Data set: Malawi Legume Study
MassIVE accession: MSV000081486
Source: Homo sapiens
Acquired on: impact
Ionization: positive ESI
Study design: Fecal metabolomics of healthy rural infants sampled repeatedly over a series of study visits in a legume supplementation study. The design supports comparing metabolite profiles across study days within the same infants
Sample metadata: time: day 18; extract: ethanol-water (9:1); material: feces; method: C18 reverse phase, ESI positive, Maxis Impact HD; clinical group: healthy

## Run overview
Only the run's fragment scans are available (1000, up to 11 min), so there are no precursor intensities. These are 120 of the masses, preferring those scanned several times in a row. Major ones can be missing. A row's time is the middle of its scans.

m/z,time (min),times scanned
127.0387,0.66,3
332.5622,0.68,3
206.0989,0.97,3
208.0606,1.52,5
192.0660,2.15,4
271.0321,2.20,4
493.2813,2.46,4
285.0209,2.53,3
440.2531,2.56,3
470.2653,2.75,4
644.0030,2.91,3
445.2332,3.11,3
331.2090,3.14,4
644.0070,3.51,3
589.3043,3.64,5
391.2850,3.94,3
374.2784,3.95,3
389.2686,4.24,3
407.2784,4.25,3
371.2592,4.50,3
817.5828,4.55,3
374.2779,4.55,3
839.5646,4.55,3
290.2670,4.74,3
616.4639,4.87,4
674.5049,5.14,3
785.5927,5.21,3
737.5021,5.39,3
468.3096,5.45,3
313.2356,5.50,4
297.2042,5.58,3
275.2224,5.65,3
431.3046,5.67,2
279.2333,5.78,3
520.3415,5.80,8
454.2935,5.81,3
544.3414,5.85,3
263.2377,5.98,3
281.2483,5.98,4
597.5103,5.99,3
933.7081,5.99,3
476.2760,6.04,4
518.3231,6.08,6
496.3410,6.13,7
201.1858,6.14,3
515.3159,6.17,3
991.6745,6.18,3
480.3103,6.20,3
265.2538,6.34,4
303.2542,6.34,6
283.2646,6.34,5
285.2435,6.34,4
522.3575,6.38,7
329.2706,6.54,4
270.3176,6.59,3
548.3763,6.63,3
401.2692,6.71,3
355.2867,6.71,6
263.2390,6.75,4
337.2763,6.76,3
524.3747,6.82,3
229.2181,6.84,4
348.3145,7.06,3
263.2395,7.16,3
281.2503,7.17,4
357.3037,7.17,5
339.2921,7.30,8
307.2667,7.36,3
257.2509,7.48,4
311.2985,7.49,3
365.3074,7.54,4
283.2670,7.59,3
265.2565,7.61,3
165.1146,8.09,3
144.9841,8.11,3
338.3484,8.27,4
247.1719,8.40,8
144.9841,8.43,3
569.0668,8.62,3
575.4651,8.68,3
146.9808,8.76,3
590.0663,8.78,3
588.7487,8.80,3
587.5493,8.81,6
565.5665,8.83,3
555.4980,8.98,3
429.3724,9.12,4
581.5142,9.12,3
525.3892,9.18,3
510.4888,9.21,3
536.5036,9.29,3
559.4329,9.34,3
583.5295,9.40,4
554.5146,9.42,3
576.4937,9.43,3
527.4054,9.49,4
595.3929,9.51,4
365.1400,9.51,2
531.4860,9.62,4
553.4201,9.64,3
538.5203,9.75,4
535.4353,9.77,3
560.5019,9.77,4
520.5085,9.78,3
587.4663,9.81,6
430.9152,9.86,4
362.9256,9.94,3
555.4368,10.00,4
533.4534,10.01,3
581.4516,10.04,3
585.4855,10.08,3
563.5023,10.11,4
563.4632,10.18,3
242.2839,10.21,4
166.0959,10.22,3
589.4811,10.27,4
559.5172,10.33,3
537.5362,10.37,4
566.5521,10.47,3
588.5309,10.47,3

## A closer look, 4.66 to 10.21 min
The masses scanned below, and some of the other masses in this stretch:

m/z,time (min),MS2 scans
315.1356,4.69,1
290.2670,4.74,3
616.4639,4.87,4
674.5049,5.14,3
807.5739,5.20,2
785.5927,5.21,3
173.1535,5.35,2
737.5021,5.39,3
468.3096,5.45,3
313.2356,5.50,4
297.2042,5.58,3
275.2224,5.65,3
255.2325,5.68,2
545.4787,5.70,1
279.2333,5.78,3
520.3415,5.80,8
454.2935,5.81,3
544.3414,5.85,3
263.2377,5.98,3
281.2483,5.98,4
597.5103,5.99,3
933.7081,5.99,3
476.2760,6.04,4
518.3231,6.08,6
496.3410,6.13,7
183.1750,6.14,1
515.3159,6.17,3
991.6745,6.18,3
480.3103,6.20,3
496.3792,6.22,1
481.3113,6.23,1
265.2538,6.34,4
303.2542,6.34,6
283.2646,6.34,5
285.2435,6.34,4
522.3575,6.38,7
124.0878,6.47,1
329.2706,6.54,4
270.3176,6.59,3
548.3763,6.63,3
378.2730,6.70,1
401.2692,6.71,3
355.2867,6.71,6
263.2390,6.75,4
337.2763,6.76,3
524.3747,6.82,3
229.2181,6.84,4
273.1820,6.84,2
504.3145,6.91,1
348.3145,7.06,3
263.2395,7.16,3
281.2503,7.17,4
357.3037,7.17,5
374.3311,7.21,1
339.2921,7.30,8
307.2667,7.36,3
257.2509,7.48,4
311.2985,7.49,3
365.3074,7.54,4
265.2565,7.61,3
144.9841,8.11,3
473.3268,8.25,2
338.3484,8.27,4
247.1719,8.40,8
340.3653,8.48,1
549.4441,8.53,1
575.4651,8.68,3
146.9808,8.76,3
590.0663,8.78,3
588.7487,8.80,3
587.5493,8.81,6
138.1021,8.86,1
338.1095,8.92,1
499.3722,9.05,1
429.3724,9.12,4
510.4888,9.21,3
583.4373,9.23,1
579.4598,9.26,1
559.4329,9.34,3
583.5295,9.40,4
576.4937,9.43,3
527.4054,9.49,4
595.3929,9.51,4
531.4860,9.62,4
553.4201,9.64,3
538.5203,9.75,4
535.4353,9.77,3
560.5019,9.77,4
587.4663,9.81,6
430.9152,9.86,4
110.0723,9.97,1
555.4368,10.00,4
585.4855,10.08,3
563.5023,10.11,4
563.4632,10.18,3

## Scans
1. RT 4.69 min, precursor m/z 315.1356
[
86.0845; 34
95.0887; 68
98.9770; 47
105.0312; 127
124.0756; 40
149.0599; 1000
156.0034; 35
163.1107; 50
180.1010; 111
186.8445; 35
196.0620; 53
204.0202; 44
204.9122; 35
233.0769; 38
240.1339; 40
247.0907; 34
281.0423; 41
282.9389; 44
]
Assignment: Tentative composition C17H19N2O4+.

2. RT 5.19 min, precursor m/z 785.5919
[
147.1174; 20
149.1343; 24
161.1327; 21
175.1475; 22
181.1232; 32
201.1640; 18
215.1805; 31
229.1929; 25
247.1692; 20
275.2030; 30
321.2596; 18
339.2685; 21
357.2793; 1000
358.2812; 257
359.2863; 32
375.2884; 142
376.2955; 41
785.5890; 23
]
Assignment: The ion is C48H81O8+.

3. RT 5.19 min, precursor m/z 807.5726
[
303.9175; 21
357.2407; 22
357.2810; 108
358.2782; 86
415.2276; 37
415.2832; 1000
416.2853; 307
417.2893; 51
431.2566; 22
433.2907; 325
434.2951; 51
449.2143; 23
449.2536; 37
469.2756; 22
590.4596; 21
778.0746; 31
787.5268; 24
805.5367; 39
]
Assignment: The ion is C48H80NaO8+.

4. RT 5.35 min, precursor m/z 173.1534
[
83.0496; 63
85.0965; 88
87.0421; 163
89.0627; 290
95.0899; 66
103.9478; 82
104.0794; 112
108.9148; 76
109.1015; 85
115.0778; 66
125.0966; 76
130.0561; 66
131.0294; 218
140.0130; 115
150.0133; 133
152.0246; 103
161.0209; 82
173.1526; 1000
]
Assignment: Tentative composition C10H21O2+. This scan alone may not settle the call.

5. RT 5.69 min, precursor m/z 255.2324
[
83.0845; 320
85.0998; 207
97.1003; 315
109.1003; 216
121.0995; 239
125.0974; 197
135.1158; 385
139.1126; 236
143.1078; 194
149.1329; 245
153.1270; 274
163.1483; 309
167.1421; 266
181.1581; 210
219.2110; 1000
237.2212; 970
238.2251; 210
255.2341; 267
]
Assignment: The ion is C16H31O2+.

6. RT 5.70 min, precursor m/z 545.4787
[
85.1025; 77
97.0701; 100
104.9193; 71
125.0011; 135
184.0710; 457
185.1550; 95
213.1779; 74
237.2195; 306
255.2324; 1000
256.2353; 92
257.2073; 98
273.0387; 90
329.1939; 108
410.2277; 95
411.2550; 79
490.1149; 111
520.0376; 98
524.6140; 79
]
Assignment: By mass alone: 85.1025 C6H13+. No formula scored well. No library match.

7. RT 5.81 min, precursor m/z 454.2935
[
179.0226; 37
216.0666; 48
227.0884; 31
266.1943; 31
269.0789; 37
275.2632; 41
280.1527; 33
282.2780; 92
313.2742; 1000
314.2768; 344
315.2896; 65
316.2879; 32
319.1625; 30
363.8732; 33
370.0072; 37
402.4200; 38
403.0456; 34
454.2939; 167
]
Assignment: Level 3: LPE 16:0 | C21H44NO7P | [M+H]+.

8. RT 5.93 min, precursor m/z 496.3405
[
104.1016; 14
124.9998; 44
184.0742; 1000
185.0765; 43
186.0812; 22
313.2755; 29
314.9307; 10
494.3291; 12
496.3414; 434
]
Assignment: The ion is C24H51NO7P+. Likely class: Glycerophospholipids.

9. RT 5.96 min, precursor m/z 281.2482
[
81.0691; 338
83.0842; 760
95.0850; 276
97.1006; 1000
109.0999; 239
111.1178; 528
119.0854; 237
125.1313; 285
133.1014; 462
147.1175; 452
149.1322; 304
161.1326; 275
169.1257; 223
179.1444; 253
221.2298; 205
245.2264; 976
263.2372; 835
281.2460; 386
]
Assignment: The ion is C18H33O2+.

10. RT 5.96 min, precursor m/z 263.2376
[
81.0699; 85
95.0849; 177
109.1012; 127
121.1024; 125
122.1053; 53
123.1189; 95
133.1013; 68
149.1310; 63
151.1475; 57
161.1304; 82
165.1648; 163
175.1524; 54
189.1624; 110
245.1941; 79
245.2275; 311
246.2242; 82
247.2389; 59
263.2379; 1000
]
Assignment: The ion is C18H31O+.

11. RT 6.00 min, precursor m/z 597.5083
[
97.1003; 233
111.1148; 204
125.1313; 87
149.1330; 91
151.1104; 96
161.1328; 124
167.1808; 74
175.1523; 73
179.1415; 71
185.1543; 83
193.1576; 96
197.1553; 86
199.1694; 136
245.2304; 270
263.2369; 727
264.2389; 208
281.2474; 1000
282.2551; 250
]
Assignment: The ion is C36H69O6+.

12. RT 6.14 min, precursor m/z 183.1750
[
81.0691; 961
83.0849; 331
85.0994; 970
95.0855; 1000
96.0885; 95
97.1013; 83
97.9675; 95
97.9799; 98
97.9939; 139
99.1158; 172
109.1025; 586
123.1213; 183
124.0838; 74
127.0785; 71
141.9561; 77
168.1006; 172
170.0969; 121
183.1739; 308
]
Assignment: Tentatively Dodecanoic acid, CCCCCCCCCCCC(=O)O or a related isomer (C12H24O2, [M+H-H2O]+).

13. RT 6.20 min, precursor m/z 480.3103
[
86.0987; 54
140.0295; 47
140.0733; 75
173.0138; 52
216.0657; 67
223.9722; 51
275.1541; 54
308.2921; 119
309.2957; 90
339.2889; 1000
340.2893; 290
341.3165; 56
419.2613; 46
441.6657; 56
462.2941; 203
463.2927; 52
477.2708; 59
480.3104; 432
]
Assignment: Level 3: LPE 18:1 | C23H46NO7P | [M+H]+.

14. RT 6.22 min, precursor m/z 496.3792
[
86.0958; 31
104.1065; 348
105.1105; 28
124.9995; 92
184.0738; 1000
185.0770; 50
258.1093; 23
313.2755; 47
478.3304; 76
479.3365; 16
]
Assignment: Likely formula C25H54NO6P ([M+H]+, ion C25H55NO6P+).

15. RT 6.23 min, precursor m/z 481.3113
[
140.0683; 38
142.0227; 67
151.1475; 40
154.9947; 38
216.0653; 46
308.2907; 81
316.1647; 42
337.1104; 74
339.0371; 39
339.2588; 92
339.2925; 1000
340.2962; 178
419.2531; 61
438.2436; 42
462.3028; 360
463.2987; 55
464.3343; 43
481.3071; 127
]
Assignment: Tentatively the lipid LPE 18:1 (C23H46NO7P, [M+H]+). The selected precursor is its M+1 isotope peak.

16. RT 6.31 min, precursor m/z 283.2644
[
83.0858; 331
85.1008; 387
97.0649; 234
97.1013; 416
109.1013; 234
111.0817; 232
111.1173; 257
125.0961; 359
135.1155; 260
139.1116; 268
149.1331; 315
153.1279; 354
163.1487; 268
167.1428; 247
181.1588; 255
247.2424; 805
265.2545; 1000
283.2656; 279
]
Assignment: The ion is C18H35O2+. Likely class: Fatty Acyls.

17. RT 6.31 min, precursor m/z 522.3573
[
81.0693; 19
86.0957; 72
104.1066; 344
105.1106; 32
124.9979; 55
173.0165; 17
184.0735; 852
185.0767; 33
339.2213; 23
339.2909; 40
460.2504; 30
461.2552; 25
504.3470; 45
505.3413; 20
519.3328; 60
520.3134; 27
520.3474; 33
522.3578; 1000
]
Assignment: LPC 18:1, C26H52NO7P, [M+H]+; lysophosphatidylcholine by its class-specific fragments.

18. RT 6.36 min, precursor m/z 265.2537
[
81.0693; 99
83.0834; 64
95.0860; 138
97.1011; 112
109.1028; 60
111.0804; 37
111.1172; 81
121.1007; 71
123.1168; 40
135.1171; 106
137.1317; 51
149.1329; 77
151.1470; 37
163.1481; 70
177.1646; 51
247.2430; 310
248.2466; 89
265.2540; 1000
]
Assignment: The ion is C18H33O+.

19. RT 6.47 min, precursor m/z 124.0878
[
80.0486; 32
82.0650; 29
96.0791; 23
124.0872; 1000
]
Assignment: Likely formula C6H9N3 ([M+H]+, ion C6H10N3+).
Candidates for C6H9N3 [M+H]+, with the chance of each: 2-amino-4,6-dimethylpyrimidine, Cc1cc(C)nc(N)n1: 39%; 5,7-dimethyl-1H-1,2,4-triazepine, CC1=CC(C)=NC=NN1: 7%; 4,7-dimethyl-4H-1,2,5-triazepine, CC1=NN=CC(C)N=C1: 3%; other: 51%

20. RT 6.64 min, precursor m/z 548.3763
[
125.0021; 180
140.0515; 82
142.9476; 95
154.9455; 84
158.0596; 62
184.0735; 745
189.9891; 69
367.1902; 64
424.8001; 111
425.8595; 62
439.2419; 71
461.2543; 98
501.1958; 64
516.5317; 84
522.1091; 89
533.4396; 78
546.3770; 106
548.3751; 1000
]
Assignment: Tentative composition C28H55NO7P+.

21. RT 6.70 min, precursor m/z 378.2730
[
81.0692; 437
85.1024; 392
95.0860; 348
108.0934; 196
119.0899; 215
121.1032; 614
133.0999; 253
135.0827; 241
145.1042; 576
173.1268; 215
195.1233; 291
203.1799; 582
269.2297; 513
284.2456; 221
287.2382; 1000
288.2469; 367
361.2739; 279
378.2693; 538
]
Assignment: By mass alone: 95.0860 C7H11+, 85.1024 C6H13+. No formula scored well. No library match.

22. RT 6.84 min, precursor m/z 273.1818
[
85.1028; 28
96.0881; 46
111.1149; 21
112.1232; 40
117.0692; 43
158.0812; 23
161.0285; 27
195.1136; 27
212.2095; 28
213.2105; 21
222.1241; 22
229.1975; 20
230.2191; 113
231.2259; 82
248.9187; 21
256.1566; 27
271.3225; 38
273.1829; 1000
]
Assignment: By mass alone: 111.1149 C8H15+, 85.1028 C6H13+. No formula scored well. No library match.

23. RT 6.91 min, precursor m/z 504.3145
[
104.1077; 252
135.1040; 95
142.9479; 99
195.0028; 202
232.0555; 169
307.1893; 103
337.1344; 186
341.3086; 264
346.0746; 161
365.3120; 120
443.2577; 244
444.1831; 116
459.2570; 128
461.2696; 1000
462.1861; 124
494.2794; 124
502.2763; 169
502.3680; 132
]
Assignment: Mass differences fit C2H7N to 459.2570. By mass alone: 104.1077 C5H14NO+. Possible markers: 104.1077 (choline). No formula scored well. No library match.

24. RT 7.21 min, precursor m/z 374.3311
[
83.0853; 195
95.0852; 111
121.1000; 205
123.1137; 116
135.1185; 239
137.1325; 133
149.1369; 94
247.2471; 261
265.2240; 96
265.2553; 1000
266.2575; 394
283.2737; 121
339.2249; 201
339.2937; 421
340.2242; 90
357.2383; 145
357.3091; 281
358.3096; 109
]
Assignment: Mass differences fit H2O + NH3 to 339.2937. Tentative composition C21H44NO4+. This ion alone may not settle the call.

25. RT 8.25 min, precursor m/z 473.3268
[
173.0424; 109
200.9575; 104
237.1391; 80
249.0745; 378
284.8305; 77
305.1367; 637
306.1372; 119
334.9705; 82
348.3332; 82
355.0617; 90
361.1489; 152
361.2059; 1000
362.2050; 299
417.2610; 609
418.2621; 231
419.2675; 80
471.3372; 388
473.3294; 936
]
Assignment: Mass differences fit C4H8 to 417.2610. Likely formula C29H44O5 ([M+H]+, ion C29H45O5+). This scan alone may not settle the call.
Candidates for C29H44O5 [M+H]+, with the chance of each: CC(C=O)=CC=COC(=O)CC(C)C1CCC2C3C(O)CC4CC(O)CCC4(C)C3CCC12C: 10%; other: 90%

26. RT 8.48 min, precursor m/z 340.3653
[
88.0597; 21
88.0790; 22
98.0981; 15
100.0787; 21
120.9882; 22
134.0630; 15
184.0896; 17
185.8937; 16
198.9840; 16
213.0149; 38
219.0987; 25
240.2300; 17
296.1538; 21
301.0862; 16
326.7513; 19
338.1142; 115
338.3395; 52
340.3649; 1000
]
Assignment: By mass alone: 98.0981 C6H12N+. No formula scored well. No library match.

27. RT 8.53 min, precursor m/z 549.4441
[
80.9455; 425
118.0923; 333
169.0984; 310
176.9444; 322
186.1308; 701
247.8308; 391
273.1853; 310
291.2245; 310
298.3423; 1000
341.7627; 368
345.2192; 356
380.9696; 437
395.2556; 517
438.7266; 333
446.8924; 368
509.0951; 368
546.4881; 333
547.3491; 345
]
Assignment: Tentative composition C32H62NaO5+. This ion alone may not settle the call. Much of the strong signal is not assigned to this ion.

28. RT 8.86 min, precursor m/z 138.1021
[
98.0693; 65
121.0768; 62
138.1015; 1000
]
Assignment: Likely formula C5H13N3 ([M+Na]+, ion C5H13N3Na+). This scan alone may not settle the call.

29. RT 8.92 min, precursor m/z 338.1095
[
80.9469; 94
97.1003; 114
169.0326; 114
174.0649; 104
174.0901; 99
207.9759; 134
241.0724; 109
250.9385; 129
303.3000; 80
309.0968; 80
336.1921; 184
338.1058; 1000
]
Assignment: Tentative composition C18H18NaO5+. The selected precursor is its M+1 isotope peak.

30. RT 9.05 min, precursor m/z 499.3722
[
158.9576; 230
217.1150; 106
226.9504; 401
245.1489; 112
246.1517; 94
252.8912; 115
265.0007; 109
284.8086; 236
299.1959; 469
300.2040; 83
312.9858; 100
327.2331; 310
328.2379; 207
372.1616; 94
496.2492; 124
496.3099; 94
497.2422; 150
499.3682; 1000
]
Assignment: No formula scored well. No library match.

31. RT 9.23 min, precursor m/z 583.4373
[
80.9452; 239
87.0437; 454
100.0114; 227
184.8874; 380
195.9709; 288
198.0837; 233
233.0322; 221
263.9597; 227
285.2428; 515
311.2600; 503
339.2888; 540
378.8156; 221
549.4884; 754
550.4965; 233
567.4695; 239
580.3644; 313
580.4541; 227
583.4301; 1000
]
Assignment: By mass alone: 87.0437 C4H7O2+. No formula scored well. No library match.

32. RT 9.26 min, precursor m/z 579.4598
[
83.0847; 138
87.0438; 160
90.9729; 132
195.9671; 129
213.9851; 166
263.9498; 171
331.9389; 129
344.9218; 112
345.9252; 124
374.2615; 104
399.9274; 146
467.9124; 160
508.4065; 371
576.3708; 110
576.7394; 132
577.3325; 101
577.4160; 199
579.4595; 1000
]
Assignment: By mass alone: 87.0438 C4H7O2+, 83.0847 C6H11+. No formula scored well. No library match.

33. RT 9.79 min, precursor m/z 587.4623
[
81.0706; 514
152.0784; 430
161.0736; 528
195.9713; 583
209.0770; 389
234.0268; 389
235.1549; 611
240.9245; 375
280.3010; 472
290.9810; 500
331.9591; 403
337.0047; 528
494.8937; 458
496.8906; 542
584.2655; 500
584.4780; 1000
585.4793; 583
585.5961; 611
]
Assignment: Tentative composition C37H63O5+. This scan alone may not settle the call.

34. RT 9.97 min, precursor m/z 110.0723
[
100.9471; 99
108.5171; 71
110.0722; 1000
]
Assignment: Tentative composition C5H8N3+. This scan alone may not settle the call.

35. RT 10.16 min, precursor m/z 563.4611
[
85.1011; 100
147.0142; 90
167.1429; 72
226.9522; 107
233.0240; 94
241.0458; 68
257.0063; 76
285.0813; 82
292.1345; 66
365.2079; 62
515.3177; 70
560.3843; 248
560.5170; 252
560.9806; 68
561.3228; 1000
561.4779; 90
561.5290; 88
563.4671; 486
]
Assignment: By mass alone: 85.1011 C6H13+. No formula scored well. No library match.

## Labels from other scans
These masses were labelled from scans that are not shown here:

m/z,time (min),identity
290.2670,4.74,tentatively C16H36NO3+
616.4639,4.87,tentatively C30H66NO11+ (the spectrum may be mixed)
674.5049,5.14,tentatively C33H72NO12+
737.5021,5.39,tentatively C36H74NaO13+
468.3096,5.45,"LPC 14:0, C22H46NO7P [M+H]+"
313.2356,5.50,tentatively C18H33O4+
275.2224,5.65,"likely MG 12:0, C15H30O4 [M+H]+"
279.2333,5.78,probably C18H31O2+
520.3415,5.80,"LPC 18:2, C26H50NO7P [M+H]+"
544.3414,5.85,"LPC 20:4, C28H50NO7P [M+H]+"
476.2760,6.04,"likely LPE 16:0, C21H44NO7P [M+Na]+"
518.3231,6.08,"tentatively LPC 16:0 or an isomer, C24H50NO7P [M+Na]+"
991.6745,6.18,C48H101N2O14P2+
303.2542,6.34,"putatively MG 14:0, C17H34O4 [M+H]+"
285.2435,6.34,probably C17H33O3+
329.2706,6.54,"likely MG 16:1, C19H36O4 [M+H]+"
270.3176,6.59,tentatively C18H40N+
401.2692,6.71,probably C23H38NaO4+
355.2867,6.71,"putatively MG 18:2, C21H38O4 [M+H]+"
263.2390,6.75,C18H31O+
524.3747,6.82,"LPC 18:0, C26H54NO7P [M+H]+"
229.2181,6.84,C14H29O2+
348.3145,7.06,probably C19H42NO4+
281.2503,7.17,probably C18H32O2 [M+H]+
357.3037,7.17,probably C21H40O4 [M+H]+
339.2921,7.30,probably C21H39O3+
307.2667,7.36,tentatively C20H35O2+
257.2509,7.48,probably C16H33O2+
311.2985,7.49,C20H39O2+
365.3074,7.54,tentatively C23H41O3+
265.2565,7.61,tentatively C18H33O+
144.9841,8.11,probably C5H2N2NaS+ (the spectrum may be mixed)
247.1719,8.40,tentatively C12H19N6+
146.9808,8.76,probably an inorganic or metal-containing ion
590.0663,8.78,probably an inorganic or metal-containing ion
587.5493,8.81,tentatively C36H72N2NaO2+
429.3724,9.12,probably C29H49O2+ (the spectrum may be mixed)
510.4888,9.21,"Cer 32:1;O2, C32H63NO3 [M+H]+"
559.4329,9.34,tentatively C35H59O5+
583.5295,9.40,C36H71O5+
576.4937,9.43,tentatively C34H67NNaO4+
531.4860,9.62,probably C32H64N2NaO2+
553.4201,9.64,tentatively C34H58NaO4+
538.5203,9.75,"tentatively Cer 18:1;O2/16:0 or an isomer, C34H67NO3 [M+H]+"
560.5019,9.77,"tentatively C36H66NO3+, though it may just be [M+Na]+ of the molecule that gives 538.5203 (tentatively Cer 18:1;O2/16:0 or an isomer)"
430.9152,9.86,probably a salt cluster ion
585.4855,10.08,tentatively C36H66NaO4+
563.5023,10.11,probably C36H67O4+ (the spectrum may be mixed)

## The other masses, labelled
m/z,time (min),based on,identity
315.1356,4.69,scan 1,tentatively C17H19N2O4+
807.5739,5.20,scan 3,C48H80NaO8+
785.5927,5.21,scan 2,C48H81O8+
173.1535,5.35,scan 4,tentatively C10H21O2+
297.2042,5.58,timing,probably [M+Na]+ of the molecule that gives 275.2224 (likely MG 12:0)
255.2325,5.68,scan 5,C16H31O2+
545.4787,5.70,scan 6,no label
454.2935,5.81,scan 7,"LPE 16:0, C21H44NO7P [M+H]+"
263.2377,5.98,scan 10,C18H31O+
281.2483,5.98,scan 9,C18H33O2+
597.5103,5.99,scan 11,C36H69O6+
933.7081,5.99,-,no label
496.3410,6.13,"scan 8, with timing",probably [M+H]+ of the molecule that gives 518.3231 (tentatively LPC 16:0 or an isomer)
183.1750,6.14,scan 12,"tentatively Dodecanoic acid or an isomer, C12H24O2 [M+H-H2O]+"
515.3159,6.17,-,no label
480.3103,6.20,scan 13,"LPE 18:1, C23H46NO7P [M+H]+"
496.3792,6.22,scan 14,probably C25H54NO6P [M+H]+
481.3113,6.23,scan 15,perhaps an isotope peak of C23H47NO7P+
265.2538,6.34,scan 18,C18H33O+
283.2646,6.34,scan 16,C18H35O2+
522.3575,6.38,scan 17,"LPC 18:1, C26H52NO7P [M+H]+"
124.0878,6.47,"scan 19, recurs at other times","probably C6H9N3 [M+H]+ (perhaps background, or a peak's tail)"
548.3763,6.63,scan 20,tentatively C28H55NO7P+
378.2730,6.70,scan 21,no label
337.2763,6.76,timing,probably [M+H-H2O]+ of the molecule that gives 355.2867 (putatively MG 18:2)
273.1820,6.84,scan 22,no label
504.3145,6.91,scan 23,no label
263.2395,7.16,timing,probably [M+H-H2O]+ of the molecule that gives 281.2503 (C18H32O2)
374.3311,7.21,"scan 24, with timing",probably [M+NH4]+ of the molecule that gives 357.3037 (C21H40O4)
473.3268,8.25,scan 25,probably C29H44O5 [M+H]+
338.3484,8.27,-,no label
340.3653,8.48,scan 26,no label
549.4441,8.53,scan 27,tentatively C32H62NaO5+ (the spectrum may be mixed)
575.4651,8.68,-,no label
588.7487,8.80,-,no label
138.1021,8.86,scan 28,probably C5H13N3 [M+Na]+
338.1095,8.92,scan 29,perhaps an isotope peak of C18H18NaO5+
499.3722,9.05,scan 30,no label
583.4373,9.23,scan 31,no label
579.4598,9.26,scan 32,no label
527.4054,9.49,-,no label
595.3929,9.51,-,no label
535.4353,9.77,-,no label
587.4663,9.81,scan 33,tentatively C37H63O5+
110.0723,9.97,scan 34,tentatively C5H8N3+
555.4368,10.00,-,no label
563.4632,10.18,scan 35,no label

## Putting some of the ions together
- At 5.65 min, 2 masses probably come from one molecule, likely MG 12:0 (C15H30O4): 275.2224 [M+H]+ and 297.2042 [M+Na]+.
- At 6.08 min, 2 masses probably come from one molecule, tentatively LPC 16:0 or an isomer (C24H50NO7P): 518.3231 [M+Na]+ and 496.3410 [M+H]+.
- At 6.71 min, 2 masses probably come from one molecule, putatively MG 18:2 (C21H38O4): 355.2867 [M+H]+ and 337.2763 [M+H-H2O]+.
- At 7.17 min, 2 masses probably come from one molecule, C18H32O2: 281.2503 [M+H]+ and 263.2395 [M+H-H2O]+.
- At 7.17 min, 2 masses probably come from one molecule, C21H40O4: 357.3037 [M+H]+ and 374.3311 [M+NH4]+.